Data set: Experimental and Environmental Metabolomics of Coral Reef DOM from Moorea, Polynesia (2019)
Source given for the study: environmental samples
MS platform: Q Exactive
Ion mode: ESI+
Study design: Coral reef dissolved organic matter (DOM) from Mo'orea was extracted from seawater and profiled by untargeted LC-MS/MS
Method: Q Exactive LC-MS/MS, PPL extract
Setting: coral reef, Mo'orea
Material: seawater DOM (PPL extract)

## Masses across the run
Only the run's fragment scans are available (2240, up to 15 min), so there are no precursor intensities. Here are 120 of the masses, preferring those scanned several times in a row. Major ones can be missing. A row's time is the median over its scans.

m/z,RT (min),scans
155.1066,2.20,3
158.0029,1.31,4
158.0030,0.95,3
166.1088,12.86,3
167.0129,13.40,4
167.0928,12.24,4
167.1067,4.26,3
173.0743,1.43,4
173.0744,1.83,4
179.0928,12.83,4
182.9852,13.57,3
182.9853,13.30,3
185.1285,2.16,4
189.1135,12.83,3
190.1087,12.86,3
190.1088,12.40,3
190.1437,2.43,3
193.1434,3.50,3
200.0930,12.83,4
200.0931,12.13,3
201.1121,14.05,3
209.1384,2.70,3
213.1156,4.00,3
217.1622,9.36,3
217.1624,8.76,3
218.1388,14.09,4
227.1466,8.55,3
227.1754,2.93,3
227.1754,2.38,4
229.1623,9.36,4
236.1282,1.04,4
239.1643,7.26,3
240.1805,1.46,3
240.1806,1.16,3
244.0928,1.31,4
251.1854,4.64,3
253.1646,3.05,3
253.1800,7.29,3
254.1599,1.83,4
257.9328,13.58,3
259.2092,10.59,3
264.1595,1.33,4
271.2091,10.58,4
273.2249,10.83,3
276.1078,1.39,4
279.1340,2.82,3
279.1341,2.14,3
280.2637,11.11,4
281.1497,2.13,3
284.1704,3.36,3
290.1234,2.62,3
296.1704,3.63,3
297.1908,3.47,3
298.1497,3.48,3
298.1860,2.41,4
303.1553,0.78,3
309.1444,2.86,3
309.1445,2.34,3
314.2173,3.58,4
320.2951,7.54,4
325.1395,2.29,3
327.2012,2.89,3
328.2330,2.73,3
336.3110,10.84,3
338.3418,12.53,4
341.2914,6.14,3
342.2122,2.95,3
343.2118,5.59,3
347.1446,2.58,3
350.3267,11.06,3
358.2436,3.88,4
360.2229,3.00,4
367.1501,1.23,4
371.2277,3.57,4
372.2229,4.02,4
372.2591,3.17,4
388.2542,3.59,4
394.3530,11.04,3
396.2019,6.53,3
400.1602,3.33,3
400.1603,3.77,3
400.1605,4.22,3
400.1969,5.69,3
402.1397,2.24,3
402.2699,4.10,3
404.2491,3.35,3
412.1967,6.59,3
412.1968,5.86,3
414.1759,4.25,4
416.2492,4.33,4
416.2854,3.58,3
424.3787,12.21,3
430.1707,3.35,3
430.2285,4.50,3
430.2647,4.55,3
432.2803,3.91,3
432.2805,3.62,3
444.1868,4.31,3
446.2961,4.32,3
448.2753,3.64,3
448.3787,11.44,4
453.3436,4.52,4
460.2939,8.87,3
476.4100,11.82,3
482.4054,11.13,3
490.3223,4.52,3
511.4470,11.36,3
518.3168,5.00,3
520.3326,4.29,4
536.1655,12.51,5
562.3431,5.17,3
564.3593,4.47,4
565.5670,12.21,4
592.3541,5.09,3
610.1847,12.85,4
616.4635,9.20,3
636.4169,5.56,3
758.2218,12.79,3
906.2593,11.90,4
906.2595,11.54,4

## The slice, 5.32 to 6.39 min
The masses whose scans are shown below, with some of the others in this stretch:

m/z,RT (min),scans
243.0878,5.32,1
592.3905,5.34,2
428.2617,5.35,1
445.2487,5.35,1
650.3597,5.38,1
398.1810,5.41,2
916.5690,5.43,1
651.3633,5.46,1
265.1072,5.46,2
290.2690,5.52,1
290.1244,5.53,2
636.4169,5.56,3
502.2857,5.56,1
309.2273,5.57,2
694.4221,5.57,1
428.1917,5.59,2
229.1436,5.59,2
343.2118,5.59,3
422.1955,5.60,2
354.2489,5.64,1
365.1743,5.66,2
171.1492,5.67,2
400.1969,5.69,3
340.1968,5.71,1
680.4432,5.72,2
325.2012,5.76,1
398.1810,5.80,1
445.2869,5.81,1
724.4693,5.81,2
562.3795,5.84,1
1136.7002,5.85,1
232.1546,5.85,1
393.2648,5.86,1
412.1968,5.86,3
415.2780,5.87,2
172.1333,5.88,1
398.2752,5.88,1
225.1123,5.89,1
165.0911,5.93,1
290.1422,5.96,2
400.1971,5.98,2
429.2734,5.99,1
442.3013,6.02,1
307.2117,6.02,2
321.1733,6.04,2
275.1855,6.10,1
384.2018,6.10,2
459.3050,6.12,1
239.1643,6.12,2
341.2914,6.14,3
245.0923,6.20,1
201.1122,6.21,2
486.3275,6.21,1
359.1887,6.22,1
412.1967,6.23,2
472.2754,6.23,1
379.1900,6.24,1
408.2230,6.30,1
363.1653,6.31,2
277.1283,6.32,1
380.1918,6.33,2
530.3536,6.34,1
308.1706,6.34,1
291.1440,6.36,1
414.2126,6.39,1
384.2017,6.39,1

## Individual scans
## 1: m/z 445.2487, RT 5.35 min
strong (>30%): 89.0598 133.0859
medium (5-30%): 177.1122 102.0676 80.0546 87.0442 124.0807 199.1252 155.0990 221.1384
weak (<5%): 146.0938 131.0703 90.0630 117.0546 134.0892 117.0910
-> Best ion formula, uncertain: C18H38NO11+. The selected precursor is its M+1 isotope peak.

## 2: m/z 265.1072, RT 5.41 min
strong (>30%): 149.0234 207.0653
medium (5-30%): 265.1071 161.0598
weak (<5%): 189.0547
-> Ion formula C14H17O5+; adduct and structure open.
Peak formulas, by exact mass: 149.0234 C8H5O3+ (loss of C6H12O2) | 161.0598 C10H9O2+ (loss of C4H8O3) | 189.0547 C11H9O3+ (loss of C3H8O2) | 207.0653 C11H11O4+ (loss of C3H6O) | 265.1071 C14H17O5+ precursor

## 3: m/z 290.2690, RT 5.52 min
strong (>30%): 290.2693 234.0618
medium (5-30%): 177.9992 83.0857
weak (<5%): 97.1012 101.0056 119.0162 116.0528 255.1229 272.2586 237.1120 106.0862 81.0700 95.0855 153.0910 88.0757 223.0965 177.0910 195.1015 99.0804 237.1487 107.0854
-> Best ion formula, uncertain: C16H36NO3+. This scan alone may not settle the call.

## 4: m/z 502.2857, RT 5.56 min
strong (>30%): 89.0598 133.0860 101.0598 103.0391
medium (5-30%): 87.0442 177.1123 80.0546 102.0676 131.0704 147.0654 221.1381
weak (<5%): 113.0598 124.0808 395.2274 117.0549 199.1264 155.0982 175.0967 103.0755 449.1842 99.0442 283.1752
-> Ion C21H44NO12+, likely [M+NH4]+ of C21H40O12; structure open.
Peak formulas, by exact mass: 87.0442 C4H7O2+ | 89.0598 C4H9O2+ | 101.0598 C5H9O2+ | 103.0391 C4H7O3+ | 113.0598 C6H9O2+ | 131.0704 C6H11O3+ | 133.0860 C6H13O3+ | 147.0654 C6H11O4+ | 177.1123 C8H17O4+ | 221.1381 C10H21O5+

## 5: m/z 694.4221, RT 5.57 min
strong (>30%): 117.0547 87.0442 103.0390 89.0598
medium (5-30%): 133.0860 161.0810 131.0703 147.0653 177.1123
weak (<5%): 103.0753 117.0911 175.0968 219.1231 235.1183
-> Ion C30H64NO16+, likely [M+NH4]+ of C30H60O16; structure open.
Peak formulas, by exact mass: 87.0442 C4H7O2+ | 89.0598 C4H9O2+ | 103.0390 C4H7O3+ | 103.0753 C5H11O2+ | 117.0547 C5H9O3+ | 131.0703 C6H11O3+ | 133.0860 C6H13O3+ | 147.0653 C6H11O4+ | 161.0810 C7H13O4+ | 177.1123 C8H17O4+
Ranked candidates: COCCOCCOCCOCCOCCOCCOCCOCCOCCOCCOCCOCCOCCOCC(=O)OC as [M+NH4]+, p=0.16 | COC(=O)CCOCCOCCOCCOCCOCCOCCOCCOCCOCCOCCOCCOCCOCCO as [M+NH4]+ (in silico), p=0.09 | NOCCOCCOCCOCCOCCOCCOCCOCCOCCOCCOCCOCCOCCOCCOCCO as [M+H]+, p=0.03 | other, p=0.72

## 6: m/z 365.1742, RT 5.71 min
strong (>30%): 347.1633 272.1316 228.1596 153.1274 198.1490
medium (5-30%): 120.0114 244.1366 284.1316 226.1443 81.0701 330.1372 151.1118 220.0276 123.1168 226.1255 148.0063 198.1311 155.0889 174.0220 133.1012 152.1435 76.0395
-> Ion C15H29N2O6S+, likely [M+H]+ of C15H28N2O6S; structure open.
Peak formulas, by exact mass: 76.0395 C2H6NO2+ | 81.0701 C6H9+ | 120.0114 C3H6NO2S+ | 123.1168 C9H15+ | 133.1012 C10H13+ | 148.0063 C4H6NO3S+ | 151.1118 C10H15O+ | 152.1435 C10H18N+ | 153.1274 C10H17O+ | 155.0889 C9H15S+ | 174.0220 C6H8NO3S+ (loss of C9H21NO3) | 198.1311 C11H20NS+ (loss of C4H9NO6) | 198.1490 C11H20NO2+ (loss of C4H9NO4S) | 220.0276 C7H10NO5S+ (loss of C8H19NO) | 226.1255 C12H20NOS+ (loss of C3H9NO5) | 226.1443 C12H20NO3+ (loss of C3H9NO3S) | 228.1596 C12H22NO3+ (loss of C3H7NO3S) | 244.1366 C12H22NO2S+ (loss of C3H7NO4) | 272.1316 C13H22NO3S+ (loss of C2H7NO3) | 284.1316 C14H22NO3S+ | 330.1372 C15H24NO5S+ (loss of H2O + NH3) | 347.1633 C15H27N2O5S+ (loss of H2O)

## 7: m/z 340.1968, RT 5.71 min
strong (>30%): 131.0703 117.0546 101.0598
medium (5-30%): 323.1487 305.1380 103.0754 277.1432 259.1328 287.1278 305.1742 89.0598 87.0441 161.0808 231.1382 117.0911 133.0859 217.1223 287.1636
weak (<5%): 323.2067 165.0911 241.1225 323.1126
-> Ion C14H30NO8+, likely [M+NH4]+ of C14H26O8; structure open.
Peak formulas, by exact mass: 87.0441 C4H7O2+ | 89.0598 C4H9O2+ | 101.0598 C5H9O2+ | 103.0754 C5H11O2+ | 117.0546 C5H9O3+ | 117.0911 C6H13O2+ | 131.0703 C6H11O3+ | 133.0859 C6H13O3+ | 161.0808 C7H13O4+ (loss of C7H17NO4) | 165.0911 C10H13O2+

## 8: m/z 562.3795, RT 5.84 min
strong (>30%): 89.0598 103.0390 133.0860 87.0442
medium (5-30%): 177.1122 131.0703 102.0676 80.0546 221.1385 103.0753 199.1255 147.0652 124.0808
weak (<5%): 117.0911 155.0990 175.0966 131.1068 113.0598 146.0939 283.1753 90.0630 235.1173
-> Ion C25H56NO12+, likely [M+NH4]+ of C25H52O12; structure open. This scan alone may not settle the call.
Peak formulas, by exact mass: 87.0442 C4H7O2+ | 89.0598 C4H9O2+ | 103.0390 C4H7O3+ | 103.0753 C5H11O2+ | 117.0911 C6H13O2+ | 131.0703 C6H11O3+ | 133.0860 C6H13O3+ | 147.0652 C6H11O4+ | 177.1122 C8H17O4+ | 221.1385 C10H21O5+

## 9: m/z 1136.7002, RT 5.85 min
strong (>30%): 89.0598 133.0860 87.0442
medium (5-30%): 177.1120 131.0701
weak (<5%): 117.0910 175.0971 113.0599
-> Tentatively OCCOCCOCCOCCOCCOCCOCCOCCOCCOCCOCCOCCOCCOCCOCCOCCOCCOCCOCCOCCOCCOCCOCCOCCOCCO (C50H102O26, [M+NH4]+).
Peak formulas, by exact mass: 87.0442 C4H7O2+ | 89.0598 C4H9O2+ | 131.0701 C6H11O3+ | 133.0860 C6H13O3+ | 177.1120 C8H17O4+
Ranked candidates for C50H102O26 [M+NH4]+: OCCOCCOCCOCCOCCOCCOCCOCCOCCOCCOCCOCCOCCOCCOCCOCCOCCOCCOCCOCCOCCOCCOCCOCCOCCO, p=0.67 | other, p=0.33

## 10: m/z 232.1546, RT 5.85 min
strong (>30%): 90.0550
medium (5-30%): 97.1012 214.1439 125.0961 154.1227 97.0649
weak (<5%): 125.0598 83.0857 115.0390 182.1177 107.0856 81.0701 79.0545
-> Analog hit: 3-hydroxynonanoyl alanine | CCCCCCC(O)CC(=O)NC(C)C(=O)O | [M+H]+ | delta -14.0157 | -CH2. 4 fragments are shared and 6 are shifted. Formula C11H21NO4, [M+H]+. Most simply one CH2 fewer (demethylated form or lower homolog), position undetermined. The link is tentative.
Peak formulas, by exact mass: 79.0545 C6H7+ | 81.0701 C6H9+ (loss of C5H13NO4) | 83.0857 C6H11+ (loss of C5H11NO4) | 90.0550 C3H8NO2+ (loss of C8H14O2) | 97.0649 C6H9O+ (loss of C5H13NO3) | 97.1012 C7H13+ (loss of C4H9NO4) | 107.0856 C8H11+ | 125.0961 C8H13O+ (loss of C3H9NO3) | 214.1439 C11H20NO3+ (loss of H2O)

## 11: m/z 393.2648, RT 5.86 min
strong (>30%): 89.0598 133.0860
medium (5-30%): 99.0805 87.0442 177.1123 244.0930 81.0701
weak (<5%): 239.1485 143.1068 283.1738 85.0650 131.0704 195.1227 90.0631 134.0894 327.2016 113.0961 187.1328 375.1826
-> Ion C23H37O5+; neutral C23H36O5, RDBE 6; structure open.
Peak formulas, by exact mass: 81.0701 C6H9+ | 87.0442 C4H7O2+ | 99.0805 C6H11O+ | 143.1068 C8H15O2+

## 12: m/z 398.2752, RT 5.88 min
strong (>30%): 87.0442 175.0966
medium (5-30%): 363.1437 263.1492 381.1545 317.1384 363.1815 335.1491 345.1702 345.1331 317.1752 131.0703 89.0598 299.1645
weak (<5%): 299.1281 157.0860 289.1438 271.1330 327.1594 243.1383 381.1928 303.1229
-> Ion C18H40NO8+, likely [M+NH4]+ of C18H36O8; structure open.
Peak formulas, by exact mass: 87.0442 C4H7O2+ | 89.0598 C4H9O2+ | 131.0703 C6H11O3+ | 157.0860 C8H13O3+ | 175.0966 C8H15O4+

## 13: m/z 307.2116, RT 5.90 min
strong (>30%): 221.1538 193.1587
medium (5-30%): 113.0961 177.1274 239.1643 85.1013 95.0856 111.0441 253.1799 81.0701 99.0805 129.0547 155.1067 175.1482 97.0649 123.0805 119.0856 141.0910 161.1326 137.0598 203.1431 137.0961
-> Ion formula C15H31O6+; adduct and structure open. Another ion of the same compound would help confirm this.
Peak formulas, by exact mass: 81.0701 C6H9+ | 85.1013 C6H13+ | 95.0856 C7H11+ | 97.0649 C6H9O+ | 99.0805 C6H11O+ | 111.0441 C6H7O2+ | 113.0961 C7H13O+ (loss of C8H18O5) | 119.0856 C9H11+ | 123.0805 C8H11O+ | 129.0547 C6H9O3+ | 137.0598 C8H9O2+ | 137.0961 C9H13O+ | 141.0910 C8H13O2+ | 155.1067 C9H15O2+ | 161.1326 C12H17+ | 175.1482 C13H19+ | 177.1274 C12H17O+ | 193.1587 C13H21O+ | 203.1431 C14H19O+ | 221.1538 C14H21O2+ | 239.1643 C14H23O3+ | 253.1799 C15H25O3+ (loss of 3 H2O)

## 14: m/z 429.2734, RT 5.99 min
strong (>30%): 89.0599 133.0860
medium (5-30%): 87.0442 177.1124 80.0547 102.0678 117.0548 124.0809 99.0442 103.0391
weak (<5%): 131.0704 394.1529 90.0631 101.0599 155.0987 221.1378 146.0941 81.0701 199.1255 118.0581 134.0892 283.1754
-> Small ions: 133.0860 C6H13O3+, 117.0548 C5H9O3+, 103.0391 C4H7O3+, 99.0442 C5H7O2+, 89.0599 C4H9O2+, 87.0442 C4H7O2+. Often a marker: 133.0860 (polyethylene glycol unit), 89.0599 (polyethylene glycol unit); isomers are possible.

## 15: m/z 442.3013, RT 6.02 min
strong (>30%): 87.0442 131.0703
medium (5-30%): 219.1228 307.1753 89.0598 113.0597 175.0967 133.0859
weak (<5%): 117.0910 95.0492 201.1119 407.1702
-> Ion C20H44NO9+, likely [M+NH4]+ of C20H40O9; structure open.
Peak formulas, by exact mass: 87.0442 C4H7O2+ | 89.0598 C4H9O2+ | 113.0597 C6H9O2+ | 117.0910 C6H13O2+ | 131.0703 C6H11O3+ | 133.0859 C6H13O3+ | 175.0967 C8H15O4+ | 219.1228 C10H19O5+

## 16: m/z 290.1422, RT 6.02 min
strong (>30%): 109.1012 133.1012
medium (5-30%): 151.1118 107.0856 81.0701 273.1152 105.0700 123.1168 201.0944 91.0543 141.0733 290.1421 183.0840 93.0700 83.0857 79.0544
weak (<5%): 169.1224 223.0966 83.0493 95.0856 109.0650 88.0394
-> Ion formula C13H24NO4S+; adduct and structure open. Likely class: Carboxylic acids and derivatives.
Peak formulas, by exact mass: 79.0544 C6H7+ | 81.0701 C6H9+ | 83.0493 C5H7O+ | 83.0857 C6H11+ | 91.0543 C7H7+ | 93.0700 C7H9+ (loss of C6H15NO4S) | 105.0700 C8H9+ | 107.0856 C8H11+ (loss of C5H13NO4S) | 109.1012 C8H13+ (loss of C5H11NO4S) | 123.1168 C9H15+ (loss of C4H9NO4S) | 133.1012 C10H13+ | 141.0733 C8H13S+ (loss of C5H11NO4) | 151.1118 C10H15O+ (loss of C3H9NO3S) | 169.1224 C10H17O2+ (loss of C3H7NO2S) | 183.0840 C10H15OS+ (loss of C3H9NO3) | 201.0944 C10H17O2S+ (loss of C3H7NO2) | 273.1152 C13H21O4S+ (loss of NH3) | 290.1421 C13H24NO4S+ precursor

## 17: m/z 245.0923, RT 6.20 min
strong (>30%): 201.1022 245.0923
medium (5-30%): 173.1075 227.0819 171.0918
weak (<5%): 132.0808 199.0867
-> Ion C13H13N2O3+, likely [M+H]+ of C13H12N2O3; structure open.
Peak formulas, by exact mass: 132.0808 C9H10N+ (loss of C4H3NO3) | 171.0918 C11H11N2+ (loss of C2H2O3) | 173.1075 C11H13N2+ (loss of C2O3) | 201.1022 C12H13N2O+ (loss of CO2) | 227.0819 C13H11N2O2+ (loss of H2O) | 245.0923 C13H13N2O3+ precursor

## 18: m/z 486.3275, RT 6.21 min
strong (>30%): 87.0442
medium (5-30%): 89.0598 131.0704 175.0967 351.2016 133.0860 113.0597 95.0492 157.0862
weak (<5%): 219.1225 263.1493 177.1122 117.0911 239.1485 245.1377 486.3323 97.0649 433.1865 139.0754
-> Ion C22H48NO10+, likely [M+NH4]+ of C22H44O10; structure open.
Peak formulas, by exact mass: 87.0442 C4H7O2+ | 89.0598 C4H9O2+ | 95.0492 C6H7O+ | 113.0597 C6H9O2+ | 131.0704 C6H11O3+ | 133.0860 C6H13O3+ | 157.0862 C8H13O3+ | 175.0967 C8H15O4+ | 219.1225 C10H19O5+ | 486.3323 C22H48NO10+ precursor

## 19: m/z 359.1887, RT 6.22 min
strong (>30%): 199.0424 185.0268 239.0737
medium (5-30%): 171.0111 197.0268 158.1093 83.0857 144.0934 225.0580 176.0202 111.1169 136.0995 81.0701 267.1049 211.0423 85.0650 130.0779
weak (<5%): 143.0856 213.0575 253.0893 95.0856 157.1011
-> Reads as iron adduct ion (FeC17H35O4+).

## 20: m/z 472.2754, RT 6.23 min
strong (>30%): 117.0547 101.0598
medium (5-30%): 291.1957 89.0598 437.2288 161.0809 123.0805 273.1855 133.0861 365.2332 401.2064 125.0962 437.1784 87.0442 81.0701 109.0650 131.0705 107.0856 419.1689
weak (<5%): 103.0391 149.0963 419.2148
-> Small ions: 161.0809 C7H13O4+, 133.0861 C6H13O3+, 131.0705 C6H11O3+, 125.0962 C8H13O+, 123.0805 C8H11O+, 117.0547 C5H9O3+, 109.0650 C7H9O+, 107.0856 C8H11+, 101.0598 C5H9O2+, 89.0598 C4H9O2+, 87.0442 C4H7O2+, 81.0701 C6H9+. Often a marker: 89.0598 (polyethylene glycol unit); isomers are possible. Tentative formulas, best first: C20H42NO11+, score 0.40.

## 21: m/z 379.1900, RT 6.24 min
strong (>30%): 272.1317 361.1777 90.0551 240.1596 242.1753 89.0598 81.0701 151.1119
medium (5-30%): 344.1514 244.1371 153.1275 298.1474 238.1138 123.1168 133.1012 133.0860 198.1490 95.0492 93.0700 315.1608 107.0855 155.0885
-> Best ion formula, uncertain: C16H31N2O6S+.
Peak formulas, by exact mass: 81.0701 C6H9+ | 89.0598 C4H9O2+ | 90.0551 C3H8NO2+ | 93.0700 C7H9+ | 95.0492 C6H7O+ | 107.0855 C8H11+ | 123.1168 C9H15+ | 133.0860 C6H13O3+ | 133.1012 C10H13+ | 151.1119 C10H15O+ | 153.1275 C10H17O+ | 155.0885 C9H15S+ | 198.1490 C11H20NO2+ (loss of C5H11NO4S) | 240.1596 C13H22NO3+ (loss of C3H9NO3S) | 242.1753 C13H24NO3+ (loss of C3H7NO3S) | 244.1371 C12H22NO2S+ (loss of C4H9NO4) | 272.1317 C13H22NO3S+ (loss of C3H9NO3) | 298.1474 C15H24NO3S+

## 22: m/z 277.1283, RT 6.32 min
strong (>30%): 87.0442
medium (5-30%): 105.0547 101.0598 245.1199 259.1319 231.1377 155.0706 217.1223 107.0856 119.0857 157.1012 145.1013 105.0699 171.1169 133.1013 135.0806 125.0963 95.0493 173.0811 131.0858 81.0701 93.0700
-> Ion C12H21O7+, likely [M+H]+ of C12H20O7; structure open.
Peak formulas, by exact mass: 81.0701 C6H9+ (loss of C6H12O7) | 87.0442 C4H7O2+ (loss of C8H14O5) | 93.0700 C7H9+ (loss of C5H12O7) | 95.0493 C6H7O+ (loss of C6H14O6) | 101.0598 C5H9O2+ (loss of C7H12O5) | 105.0547 C4H9O3+ (loss of C8H12O4) | 105.0699 C8H9+ | 107.0856 C8H11+ (loss of C4H10O7) | 119.0857 C9H11+ | 125.0963 C8H13O+ (loss of C4H8O6) | 131.0858 C10H11+ | 133.1013 C10H13+ | 135.0806 C9H11O+ | 145.1013 C11H13+ | 155.0706 C8H11O3+ (loss of C4H10O4) | 173.0811 C8H13O4+ (loss of C4H8O3)
Ranked candidates: 3R-[3R-(3R-Hydroxybutyryloxy)-butyryloxy)buteric acid, CC(O)CC(=O)OC(C)CC(=O)OC(C)CC(=O)O as [M+H]+, p=0.43 | CC(O)CC(=O)OCC(O)C(O)COC(=O)CC(C)O as [M+H-H2O]+, p=0.04 | other, p=0.53

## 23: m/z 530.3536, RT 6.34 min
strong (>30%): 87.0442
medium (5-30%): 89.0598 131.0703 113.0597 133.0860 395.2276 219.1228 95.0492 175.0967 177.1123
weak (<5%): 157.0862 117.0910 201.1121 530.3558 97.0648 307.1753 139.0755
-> Ion C24H52NO11+, likely [M+NH4]+ of C24H48O11; structure open.
Peak formulas, by exact mass: 87.0442 C4H7O2+ | 89.0598 C4H9O2+ | 95.0492 C6H7O+ | 113.0597 C6H9O2+ | 131.0703 C6H11O3+ | 133.0860 C6H13O3+ | 157.0862 C8H13O3+ | 175.0967 C8H15O4+ | 177.1123 C8H17O4+ | 219.1228 C10H19O5+ | 530.3558 C24H52NO11+ precursor

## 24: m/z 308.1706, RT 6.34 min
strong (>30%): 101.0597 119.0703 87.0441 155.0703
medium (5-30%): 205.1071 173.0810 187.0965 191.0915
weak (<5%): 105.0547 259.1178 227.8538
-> Tentatively COC(=O)CC(C)OC(=O)CC(C)OC(=O)CC(C)O (C13H22O7, [M+NH4]+).
Peak formulas, by exact mass: 87.0441 C4H7O2+ | 101.0597 C5H9O2+ | 105.0547 C4H9O3+ | 119.0703 C5H11O3+ (loss of C8H15NO4) | 155.0703 C8H11O3+ | 173.0810 C8H13O4+ (loss of C5H13NO3) | 187.0965 C9H15O4+ (loss of C4H11NO3) | 191.0915 C8H15O5+ (loss of C5H11NO2) | 205.1071 C9H17O5+ (loss of C4H9NO2)
Ranked candidates for C13H22O7 [M+NH4]+: COC(=O)CC(C)OC(=O)CC(C)OC(=O)CC(C)O, p=0.51 | other, p=0.49

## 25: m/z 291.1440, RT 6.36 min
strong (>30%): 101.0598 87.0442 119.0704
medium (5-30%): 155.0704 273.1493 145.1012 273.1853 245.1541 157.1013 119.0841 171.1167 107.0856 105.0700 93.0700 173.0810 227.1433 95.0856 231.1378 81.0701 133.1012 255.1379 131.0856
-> Comes out with scan 24, and together they fit one molecule, C13H22O7, as [M+NH4]+ there and [M+H]+ here. The ion is then C13H23O7+.
Peak formulas, by exact mass: 81.0701 C6H9+ | 87.0442 C4H7O2+ | 93.0700 C7H9+ (loss of C6H14O7) | 95.0856 C7H11+ (loss of C6H12O7) | 101.0598 C5H9O2+ (loss of C8H14O5) | 105.0700 C8H9+ | 107.0856 C8H11+ (loss of C5H12O7) | 119.0704 C5H11O3+ (loss of C8H12O4) | 131.0856 C10H11+ | 133.1012 C10H13+ | 145.1012 C11H13+ | 155.0704 C8H11O3+ (loss of C5H12O4) | 157.1013 C12H13+ | 173.0810 C8H13O4+ (loss of C5H10O3)

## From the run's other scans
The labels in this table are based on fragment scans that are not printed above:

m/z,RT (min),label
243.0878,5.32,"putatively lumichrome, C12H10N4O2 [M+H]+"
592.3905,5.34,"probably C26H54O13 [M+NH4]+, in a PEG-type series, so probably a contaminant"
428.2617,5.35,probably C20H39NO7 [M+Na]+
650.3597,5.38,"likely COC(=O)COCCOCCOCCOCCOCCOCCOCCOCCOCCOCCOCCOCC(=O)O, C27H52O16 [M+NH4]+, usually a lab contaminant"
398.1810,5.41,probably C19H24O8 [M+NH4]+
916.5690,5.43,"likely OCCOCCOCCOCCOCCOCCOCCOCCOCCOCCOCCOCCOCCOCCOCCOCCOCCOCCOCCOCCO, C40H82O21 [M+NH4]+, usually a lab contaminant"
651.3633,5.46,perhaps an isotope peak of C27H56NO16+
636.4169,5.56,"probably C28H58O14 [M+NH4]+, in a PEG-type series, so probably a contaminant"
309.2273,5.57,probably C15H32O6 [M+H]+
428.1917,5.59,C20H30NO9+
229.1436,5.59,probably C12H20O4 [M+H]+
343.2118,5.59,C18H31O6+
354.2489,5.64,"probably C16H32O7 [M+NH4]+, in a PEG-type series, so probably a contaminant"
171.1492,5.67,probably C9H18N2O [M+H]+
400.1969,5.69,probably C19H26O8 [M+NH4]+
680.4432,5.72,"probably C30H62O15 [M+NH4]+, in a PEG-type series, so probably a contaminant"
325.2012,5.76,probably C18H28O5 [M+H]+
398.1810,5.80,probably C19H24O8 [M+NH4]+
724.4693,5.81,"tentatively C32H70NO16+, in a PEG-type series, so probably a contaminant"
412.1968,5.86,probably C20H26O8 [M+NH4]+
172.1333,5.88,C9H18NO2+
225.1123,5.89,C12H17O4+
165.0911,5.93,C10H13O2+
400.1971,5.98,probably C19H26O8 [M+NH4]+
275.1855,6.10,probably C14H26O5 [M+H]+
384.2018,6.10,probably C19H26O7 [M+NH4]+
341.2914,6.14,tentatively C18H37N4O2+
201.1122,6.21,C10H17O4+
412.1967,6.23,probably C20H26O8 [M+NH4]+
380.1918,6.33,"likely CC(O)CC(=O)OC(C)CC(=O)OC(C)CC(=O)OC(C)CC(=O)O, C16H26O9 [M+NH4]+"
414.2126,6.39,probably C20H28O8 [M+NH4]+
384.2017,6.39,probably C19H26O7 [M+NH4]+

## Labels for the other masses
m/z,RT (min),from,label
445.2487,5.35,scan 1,perhaps an isotope peak of C18H38NO11+
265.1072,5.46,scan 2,C14H17O5+
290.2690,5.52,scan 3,tentatively C16H36NO3+
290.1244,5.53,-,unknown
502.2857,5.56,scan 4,probably C21H40O12 [M+NH4]+
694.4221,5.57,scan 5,probably C30H60O16 [M+NH4]+
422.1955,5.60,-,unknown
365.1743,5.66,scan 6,probably C15H28N2O6S [M+H]+
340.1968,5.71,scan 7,probably C14H26O8 [M+NH4]+
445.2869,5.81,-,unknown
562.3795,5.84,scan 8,probably C25H52O12 [M+NH4]+
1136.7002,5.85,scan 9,"tentatively OCCOCCOCCOCCOCCOCCOCCOCCOCCOCCOCCOCCOCCOCCOCCOCCOCCOCCOCCOCCOCCOCCOCCOCCOCCO, C50H102O26 [M+NH4]+, usually a lab contaminant"
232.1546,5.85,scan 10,probably C11H21NO4 [M+H]+
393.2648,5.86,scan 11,C23H37O5+
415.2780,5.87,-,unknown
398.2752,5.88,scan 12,"probably C18H36O8 [M+NH4]+, in a PEG-type series, so probably a contaminant"
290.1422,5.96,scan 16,C13H24NO4S+
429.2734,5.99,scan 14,unknown
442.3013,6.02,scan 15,"probably C20H40O9 [M+NH4]+, in a PEG-type series, so probably a contaminant"
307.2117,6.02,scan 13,probably C15H31O6+
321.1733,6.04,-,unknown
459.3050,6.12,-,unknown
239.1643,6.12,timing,probably [M+H-2H2O]+ of the molecule that gives 275.1855 (C14H26O5)
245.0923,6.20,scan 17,probably C13H12N2O3 [M+H]+
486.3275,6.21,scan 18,"probably C22H44O10 [M+NH4]+, in a PEG-type series, so probably a contaminant"
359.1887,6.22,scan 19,probably an iron adduct ion
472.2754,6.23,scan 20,unknown
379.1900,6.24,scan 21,tentatively C16H31N2O6S+
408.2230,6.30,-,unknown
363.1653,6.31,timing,probably [M+H]+ of the molecule that gives 380.1918 (C16H26O9)
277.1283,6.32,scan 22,probably C12H20O7 [M+H]+
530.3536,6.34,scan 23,"probably C24H48O11 [M+NH4]+, in a PEG-type series, so probably a contaminant"
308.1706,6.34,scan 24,"tentatively COC(=O)CC(C)OC(=O)CC(C)OC(=O)CC(C)O, C13H22O7 [M+NH4]+"
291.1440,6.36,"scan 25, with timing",probably [M+H]+ of the molecule that gives 308.1706 (tentatively COC(=O)CC(C)OC(=O)CC(C)OC(=O)CC(C)O)

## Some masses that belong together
- At 6.10 min, 2 masses probably come from one molecule, C14H26O5: 275.1855 [M+H]+ and 239.1643 [M+H-2H2O]+.
- At 6.33 min, 2 masses probably come from one molecule, likely CC(O)CC(=O)OC(C)CC(=O)OC(C)CC(=O)OC(C)CC(=O)O (C16H26O9): 380.1918 [M+NH4]+ and 363.1653 [M+H]+.
- At 6.34 min, 2 masses probably come from one molecule, tentatively COC(=O)CC(C)OC(=O)CC(C)OC(=O)CC(C)O (C13H22O7): 308.1706 [M+NH4]+ and 291.1440 [M+H]+.